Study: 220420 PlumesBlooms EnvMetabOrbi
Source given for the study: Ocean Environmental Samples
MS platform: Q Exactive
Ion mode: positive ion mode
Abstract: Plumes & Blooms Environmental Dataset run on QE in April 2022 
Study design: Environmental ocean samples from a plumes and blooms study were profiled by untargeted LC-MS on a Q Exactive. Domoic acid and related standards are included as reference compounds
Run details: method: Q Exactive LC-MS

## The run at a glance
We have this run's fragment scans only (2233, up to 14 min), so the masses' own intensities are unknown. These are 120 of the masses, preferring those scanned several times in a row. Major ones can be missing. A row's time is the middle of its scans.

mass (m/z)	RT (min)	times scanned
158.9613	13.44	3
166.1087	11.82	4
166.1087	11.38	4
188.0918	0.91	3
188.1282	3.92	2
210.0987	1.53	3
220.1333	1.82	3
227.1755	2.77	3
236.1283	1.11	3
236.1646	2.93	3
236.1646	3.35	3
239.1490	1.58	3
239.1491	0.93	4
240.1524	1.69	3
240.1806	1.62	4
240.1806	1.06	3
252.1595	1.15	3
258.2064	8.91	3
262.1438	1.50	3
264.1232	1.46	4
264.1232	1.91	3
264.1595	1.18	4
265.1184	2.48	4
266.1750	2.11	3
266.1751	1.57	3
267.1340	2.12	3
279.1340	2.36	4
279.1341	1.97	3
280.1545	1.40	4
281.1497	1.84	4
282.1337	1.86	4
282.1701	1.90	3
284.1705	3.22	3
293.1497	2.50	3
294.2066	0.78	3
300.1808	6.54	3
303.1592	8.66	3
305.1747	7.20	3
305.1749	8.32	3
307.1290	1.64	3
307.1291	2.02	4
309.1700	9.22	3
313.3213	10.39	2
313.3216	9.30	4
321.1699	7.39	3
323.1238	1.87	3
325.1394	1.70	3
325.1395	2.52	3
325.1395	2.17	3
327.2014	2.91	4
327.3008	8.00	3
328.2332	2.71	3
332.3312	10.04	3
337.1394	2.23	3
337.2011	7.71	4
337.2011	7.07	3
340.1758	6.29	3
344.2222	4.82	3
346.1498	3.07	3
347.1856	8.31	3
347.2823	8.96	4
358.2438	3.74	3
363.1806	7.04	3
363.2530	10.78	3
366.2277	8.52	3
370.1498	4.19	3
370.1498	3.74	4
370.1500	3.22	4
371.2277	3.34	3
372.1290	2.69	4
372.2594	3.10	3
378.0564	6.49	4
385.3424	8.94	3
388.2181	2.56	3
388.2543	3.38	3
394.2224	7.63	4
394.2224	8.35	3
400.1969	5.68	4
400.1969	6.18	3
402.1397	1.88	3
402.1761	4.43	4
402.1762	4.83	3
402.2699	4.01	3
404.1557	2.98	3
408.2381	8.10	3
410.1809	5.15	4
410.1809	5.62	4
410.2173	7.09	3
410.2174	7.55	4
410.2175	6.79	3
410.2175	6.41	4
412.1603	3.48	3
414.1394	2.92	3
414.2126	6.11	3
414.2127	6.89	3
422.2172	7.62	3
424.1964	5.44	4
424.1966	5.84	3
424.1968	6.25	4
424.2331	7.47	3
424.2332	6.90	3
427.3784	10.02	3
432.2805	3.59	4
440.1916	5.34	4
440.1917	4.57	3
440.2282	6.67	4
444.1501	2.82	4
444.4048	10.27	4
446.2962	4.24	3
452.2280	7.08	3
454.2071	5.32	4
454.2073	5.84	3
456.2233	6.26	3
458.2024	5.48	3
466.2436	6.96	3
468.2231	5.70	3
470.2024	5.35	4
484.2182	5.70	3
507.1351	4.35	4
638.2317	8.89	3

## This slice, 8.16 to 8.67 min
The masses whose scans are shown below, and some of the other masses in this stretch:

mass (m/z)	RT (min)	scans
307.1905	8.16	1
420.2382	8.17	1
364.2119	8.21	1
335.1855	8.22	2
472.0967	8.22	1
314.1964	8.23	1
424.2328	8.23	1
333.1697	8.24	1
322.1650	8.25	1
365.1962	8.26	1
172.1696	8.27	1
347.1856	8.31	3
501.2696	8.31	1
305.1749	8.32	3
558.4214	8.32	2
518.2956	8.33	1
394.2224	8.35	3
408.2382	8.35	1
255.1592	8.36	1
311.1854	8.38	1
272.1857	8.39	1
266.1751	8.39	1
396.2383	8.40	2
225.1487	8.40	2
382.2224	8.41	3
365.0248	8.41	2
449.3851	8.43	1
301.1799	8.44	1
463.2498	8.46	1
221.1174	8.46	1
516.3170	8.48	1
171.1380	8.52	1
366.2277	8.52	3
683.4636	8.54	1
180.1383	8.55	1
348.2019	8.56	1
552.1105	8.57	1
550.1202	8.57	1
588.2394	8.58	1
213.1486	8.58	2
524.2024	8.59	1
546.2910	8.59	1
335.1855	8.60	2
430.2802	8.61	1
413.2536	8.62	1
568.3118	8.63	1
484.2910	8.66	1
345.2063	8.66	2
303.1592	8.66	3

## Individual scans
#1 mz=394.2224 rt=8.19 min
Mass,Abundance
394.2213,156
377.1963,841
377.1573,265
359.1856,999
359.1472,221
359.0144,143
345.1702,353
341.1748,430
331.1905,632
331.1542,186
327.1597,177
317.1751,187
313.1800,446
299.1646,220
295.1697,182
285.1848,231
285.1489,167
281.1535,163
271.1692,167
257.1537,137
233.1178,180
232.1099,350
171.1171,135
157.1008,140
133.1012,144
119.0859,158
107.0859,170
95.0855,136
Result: Peaks explained: 377.1963 C21H29O6+, 359.1856 C21H27O5+. Ion C21H32NO6+, likely [M+NH4]+ of C21H28O6; structure open.

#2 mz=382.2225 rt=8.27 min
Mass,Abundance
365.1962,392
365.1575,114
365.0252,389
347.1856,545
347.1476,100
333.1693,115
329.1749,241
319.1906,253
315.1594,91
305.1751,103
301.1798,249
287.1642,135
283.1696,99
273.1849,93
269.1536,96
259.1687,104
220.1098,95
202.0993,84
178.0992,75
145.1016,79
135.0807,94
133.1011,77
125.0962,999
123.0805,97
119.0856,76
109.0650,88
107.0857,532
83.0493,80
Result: Fragment formulas: 347.1856 C20H27O5+, 125.0962 C8H13O+, 107.0857 C8H11+. Ion C20H32NO6+, likely [M+NH4]+ of C20H28O6; structure open.

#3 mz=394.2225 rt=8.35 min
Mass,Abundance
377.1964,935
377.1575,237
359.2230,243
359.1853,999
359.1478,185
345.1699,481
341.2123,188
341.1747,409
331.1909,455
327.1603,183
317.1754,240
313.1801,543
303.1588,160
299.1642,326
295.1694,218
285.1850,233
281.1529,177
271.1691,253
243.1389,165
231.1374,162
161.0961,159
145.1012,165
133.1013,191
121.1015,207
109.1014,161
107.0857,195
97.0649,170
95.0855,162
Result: Assigned product ions: 377.1964 C21H29O6+, 359.1853 C21H27O5+, 313.1801 C20H25O3+. Ion C21H32NO6+, likely [M+NH4]+ of C21H28O6; structure open.

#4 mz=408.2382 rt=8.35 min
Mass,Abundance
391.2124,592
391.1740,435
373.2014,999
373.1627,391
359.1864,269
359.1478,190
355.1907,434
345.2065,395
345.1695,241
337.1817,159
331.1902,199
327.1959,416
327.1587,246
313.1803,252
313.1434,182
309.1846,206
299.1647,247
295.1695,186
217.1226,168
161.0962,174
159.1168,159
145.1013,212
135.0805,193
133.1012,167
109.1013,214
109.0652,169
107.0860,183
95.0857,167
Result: Assigned ions: 391.2124 C22H31O6+, 373.2014 C22H29O5+, 359.1864 C21H27O5+, 355.1907 C22H27O4+, 345.2065 C21H29O4+, 327.1959 C21H27O3+. Ion C22H34NO6+, likely [M+NH4]+ of C22H30O6; structure open.

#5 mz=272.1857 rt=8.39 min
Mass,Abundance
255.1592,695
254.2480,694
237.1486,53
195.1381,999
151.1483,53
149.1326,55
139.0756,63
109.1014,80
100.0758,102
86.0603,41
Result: Fragments: 255.1592 C14H23O4+, 195.1381 C12H19O2+. Ion C14H26NO4+, likely [M+NH4]+ of C14H22O4; structure open.

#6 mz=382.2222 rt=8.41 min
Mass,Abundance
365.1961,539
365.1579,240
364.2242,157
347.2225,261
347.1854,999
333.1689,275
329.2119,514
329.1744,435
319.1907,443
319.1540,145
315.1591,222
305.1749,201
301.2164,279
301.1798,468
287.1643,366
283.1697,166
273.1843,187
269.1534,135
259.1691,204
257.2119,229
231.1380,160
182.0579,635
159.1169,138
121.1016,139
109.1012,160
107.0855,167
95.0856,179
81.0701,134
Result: Ion C20H32NO6+, likely [M+NH4]+ of C20H28O6; structure open.
Possible structures for C20H28O6 [M+NH4]+ (probability):
- Penioxalicin, C=C1CC2OC(=O)C(C)C2C(C)(CC(=O)O)C1CCC(C)=C(C)C(=O)O, p=0.08
- COC(=O)C1(C)CCCC2(C)C(CCC3=CC(=O)OC3)OC(=O)CCC12, p=0.05
- CC1=CC2OC(=O)CC3C(C)(CC(=O)O)C(C(C)(C)C(=O)O)CCC23C1, p=0.04
- something else, p=0.83

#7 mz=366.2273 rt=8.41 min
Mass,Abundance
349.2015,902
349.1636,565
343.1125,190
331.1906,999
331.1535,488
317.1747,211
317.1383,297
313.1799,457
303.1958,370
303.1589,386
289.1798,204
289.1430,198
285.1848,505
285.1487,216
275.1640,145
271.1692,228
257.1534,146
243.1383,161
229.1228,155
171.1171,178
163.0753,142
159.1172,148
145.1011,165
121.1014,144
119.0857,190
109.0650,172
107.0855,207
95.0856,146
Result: Peaks explained: 349.2015 C20H29O5+, 331.1906 C20H27O4+, 285.1848 C19H25O2+. Ion C20H32NO5+, likely [M+NH4]+ of C20H28O5; structure open.

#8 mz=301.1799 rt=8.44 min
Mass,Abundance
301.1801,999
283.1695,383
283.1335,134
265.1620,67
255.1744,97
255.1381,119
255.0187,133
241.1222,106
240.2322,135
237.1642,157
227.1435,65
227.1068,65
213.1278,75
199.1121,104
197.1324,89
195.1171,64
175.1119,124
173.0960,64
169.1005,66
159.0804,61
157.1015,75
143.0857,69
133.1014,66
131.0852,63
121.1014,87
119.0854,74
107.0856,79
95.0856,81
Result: Fragments: 283.1695 C19H23O2+, 237.1642 C18H21+. Composition C19H25O3+; not identified further.

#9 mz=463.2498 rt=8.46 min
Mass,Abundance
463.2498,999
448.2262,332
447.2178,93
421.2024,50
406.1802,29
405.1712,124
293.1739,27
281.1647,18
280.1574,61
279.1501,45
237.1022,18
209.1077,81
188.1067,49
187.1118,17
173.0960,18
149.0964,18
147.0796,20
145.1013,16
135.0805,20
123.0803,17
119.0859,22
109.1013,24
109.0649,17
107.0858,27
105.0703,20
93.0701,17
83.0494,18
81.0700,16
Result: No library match. Candidate ion formulas, none certain: C30H31N4O+, score 0.19. Neutral losses: C3H6 to 421.2024. Low-mass fragments fit 135.0805 C9H11O+, 119.0859 C9H11+, 109.1013 C8H13+, 107.0858 C8H11+, 105.0703 C8H9+.

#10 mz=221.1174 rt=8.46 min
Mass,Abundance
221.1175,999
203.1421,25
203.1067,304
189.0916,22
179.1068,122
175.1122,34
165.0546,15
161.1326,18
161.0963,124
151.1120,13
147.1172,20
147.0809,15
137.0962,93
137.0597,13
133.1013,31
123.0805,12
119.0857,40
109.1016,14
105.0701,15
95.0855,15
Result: Peaks explained: 203.1067 C13H15O2+, 161.0963 C11H13O+. Composition C13H17O3+; not identified further.

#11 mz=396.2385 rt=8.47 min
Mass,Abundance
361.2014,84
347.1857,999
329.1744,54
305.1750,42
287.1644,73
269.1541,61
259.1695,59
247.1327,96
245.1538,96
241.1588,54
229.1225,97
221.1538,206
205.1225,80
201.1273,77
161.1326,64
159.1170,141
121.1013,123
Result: Assigned ions: 347.1857 C20H27O5+, 221.1538 C14H21O2+, 159.1170 C12H15+, 121.1013 C9H13+. Ion C21H34NO6+, likely [M+NH4]+ of C21H30O6; structure open.

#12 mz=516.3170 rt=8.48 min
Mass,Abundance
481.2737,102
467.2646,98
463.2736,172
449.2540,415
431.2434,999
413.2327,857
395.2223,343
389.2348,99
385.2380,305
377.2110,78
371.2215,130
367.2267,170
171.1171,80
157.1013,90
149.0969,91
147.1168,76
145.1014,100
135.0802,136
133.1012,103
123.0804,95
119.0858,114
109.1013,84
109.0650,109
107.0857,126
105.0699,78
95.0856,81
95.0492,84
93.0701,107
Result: Assigned ions: 431.2434 C25H35O6+, 413.2327 C25H33O5+. Ion C26H46NO9+, likely [M+NH4]+ of C26H42O9; structure open.

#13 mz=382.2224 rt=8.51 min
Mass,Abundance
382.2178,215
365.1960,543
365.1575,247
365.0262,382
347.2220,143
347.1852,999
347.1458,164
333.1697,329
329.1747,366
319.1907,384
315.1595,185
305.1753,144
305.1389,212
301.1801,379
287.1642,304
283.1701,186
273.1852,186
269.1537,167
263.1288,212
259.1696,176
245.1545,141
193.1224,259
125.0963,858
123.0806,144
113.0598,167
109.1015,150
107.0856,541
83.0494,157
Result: Peaks explained: 365.1960 C20H29O6+, 347.1852 C20H27O5+, 125.0963 C8H13O+, 107.0856 C8H11+. Ion C20H32NO6+, likely [M+NH4]+ of C20H28O6; structure open.

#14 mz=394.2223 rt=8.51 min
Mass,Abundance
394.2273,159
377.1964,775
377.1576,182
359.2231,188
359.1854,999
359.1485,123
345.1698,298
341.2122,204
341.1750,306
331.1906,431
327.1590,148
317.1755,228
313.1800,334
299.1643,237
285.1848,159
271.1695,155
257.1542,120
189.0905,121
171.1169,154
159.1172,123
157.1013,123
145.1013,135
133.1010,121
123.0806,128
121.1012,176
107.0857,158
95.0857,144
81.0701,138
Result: Peaks explained: 377.1964 C21H29O6+, 359.1854 C21H27O5+, 331.1906 C20H27O4+, 313.1800 C20H25O3+. Ion C21H32NO6+, likely [M+NH4]+ of C21H28O6; structure open.

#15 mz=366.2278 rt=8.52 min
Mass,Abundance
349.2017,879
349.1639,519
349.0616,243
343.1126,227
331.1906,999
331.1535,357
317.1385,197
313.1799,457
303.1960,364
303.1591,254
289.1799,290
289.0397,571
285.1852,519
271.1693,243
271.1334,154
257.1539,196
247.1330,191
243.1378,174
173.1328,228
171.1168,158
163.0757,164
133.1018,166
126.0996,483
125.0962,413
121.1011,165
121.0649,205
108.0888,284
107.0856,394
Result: Peaks explained: 349.2017 C20H29O5+, 331.1906 C20H27O4+, 313.1799 C20H25O3+, 285.1852 C19H25O2+, 125.0962 C8H13O+, 107.0856 C8H11+. Ion C20H32NO5+, likely [M+NH4]+ of C20H28O5; structure open.

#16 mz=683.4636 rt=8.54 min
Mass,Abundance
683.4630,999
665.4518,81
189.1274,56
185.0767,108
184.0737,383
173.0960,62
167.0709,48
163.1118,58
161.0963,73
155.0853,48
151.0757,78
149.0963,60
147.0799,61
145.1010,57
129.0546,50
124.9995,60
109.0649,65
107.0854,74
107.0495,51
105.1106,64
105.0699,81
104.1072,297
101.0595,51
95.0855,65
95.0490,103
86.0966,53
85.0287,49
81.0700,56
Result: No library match. Candidate ion formulas, none certain: C40H63N2O7+, score 0.72. If right, neutral C40H62N2O7, [M+H]+. If C40H63N2O7+: peaks explained: 104.1072 C5H14NO+, 95.0490 C6H7O+.

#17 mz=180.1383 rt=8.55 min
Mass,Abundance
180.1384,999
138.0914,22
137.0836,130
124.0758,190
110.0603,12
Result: Fragments: 138.0914 C8H12NO+, 124.0758 C7H10NO+, 110.0603 C6H8NO+. Composition C11H18NO+; not identified further.

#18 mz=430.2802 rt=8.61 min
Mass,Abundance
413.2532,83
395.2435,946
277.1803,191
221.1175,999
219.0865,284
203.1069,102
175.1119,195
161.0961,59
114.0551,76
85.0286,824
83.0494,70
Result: Fragments: 395.2435 C22H35O6+, 221.1175 C13H17O3+, 85.0286 C4H5O2+. Composition C22H40NO7+; not identified further.

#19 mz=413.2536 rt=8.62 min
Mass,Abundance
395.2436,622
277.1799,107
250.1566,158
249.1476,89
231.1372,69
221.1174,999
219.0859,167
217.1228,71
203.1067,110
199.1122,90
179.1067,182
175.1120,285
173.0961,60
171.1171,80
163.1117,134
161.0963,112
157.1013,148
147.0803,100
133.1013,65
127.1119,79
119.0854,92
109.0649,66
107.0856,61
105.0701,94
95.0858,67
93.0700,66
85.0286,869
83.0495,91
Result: Ion formula probably C22H37O7+.

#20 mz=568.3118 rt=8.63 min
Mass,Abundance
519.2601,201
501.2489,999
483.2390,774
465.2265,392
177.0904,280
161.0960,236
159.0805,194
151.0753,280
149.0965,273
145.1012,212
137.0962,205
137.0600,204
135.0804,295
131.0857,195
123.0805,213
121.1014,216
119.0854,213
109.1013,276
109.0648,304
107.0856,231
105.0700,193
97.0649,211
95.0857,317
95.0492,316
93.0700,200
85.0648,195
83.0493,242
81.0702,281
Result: Peaks explained: 501.2489 C28H37O8+, 483.2390 C28H35O7+, 465.2265 C28H33O6+, 109.0648 C7H9O+, 95.0857 C7H11+, 95.0492 C6H7O+. Ion C29H46NO10+, likely [M+NH4]+ of C29H42O10; structure open.

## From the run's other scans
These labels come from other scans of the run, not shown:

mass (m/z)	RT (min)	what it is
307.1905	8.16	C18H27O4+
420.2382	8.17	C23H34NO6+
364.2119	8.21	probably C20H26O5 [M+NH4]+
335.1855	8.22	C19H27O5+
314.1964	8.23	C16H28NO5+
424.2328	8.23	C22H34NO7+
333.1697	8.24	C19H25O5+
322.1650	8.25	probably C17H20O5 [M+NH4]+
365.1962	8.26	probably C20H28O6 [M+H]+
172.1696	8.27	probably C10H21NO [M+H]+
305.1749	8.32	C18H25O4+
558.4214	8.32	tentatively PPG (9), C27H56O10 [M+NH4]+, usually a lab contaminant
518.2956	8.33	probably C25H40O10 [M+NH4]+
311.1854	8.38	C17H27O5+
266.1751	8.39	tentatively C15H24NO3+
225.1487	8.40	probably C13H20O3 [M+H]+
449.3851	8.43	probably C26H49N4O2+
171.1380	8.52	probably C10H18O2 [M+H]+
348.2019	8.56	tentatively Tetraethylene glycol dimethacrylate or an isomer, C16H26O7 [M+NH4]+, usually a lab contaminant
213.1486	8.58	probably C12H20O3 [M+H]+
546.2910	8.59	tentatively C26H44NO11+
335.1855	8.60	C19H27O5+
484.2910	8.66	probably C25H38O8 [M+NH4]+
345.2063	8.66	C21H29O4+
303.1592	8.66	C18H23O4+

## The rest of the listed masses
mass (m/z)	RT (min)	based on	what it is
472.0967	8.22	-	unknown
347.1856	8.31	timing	probably [M+H-H2O]+ of the molecule that gives 365.1962 (C20H28O6)
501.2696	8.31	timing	probably [M+H]+ of the molecule that gives 518.2956 (C25H40O10)
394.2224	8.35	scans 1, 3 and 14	probably C21H28O6 [M+NH4]+
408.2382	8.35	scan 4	probably C22H30O6 [M+NH4]+
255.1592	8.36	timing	probably [M+H]+ of the molecule that gives 272.1857 (C14H22O4)
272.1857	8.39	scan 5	probably C14H22O4 [M+NH4]+
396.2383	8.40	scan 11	probably C21H30O6 [M+NH4]+
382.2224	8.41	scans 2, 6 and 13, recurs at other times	probably C20H28O6 [M+NH4]+ (perhaps background, or a peak's tail)
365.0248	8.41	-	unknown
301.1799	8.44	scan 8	C19H25O3+
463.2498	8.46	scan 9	unknown
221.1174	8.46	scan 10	C13H17O3+
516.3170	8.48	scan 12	probably C26H42O9 [M+NH4]+
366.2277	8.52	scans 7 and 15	probably C20H28O5 [M+NH4]+
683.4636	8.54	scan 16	unknown
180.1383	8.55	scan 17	C11H18NO+
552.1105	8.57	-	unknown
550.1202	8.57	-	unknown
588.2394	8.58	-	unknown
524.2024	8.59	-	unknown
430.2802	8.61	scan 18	C22H40NO7+
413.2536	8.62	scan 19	tentatively C22H37O7+
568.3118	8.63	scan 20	probably C29H42O10 [M+NH4]+

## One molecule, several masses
- At 8.26 min, 2 masses probably come from one molecule, C20H28O6: 365.1962 [M+H]+ and 347.1856 [M+H-H2O]+.
- At 8.33 min, 2 masses probably come from one molecule, C25H40O10: 518.2956 [M+NH4]+ and 501.2696 [M+H]+.
- At 8.39 min, 2 masses probably come from one molecule, C14H22O4: 272.1857 [M+NH4]+ and 255.1592 [M+H]+.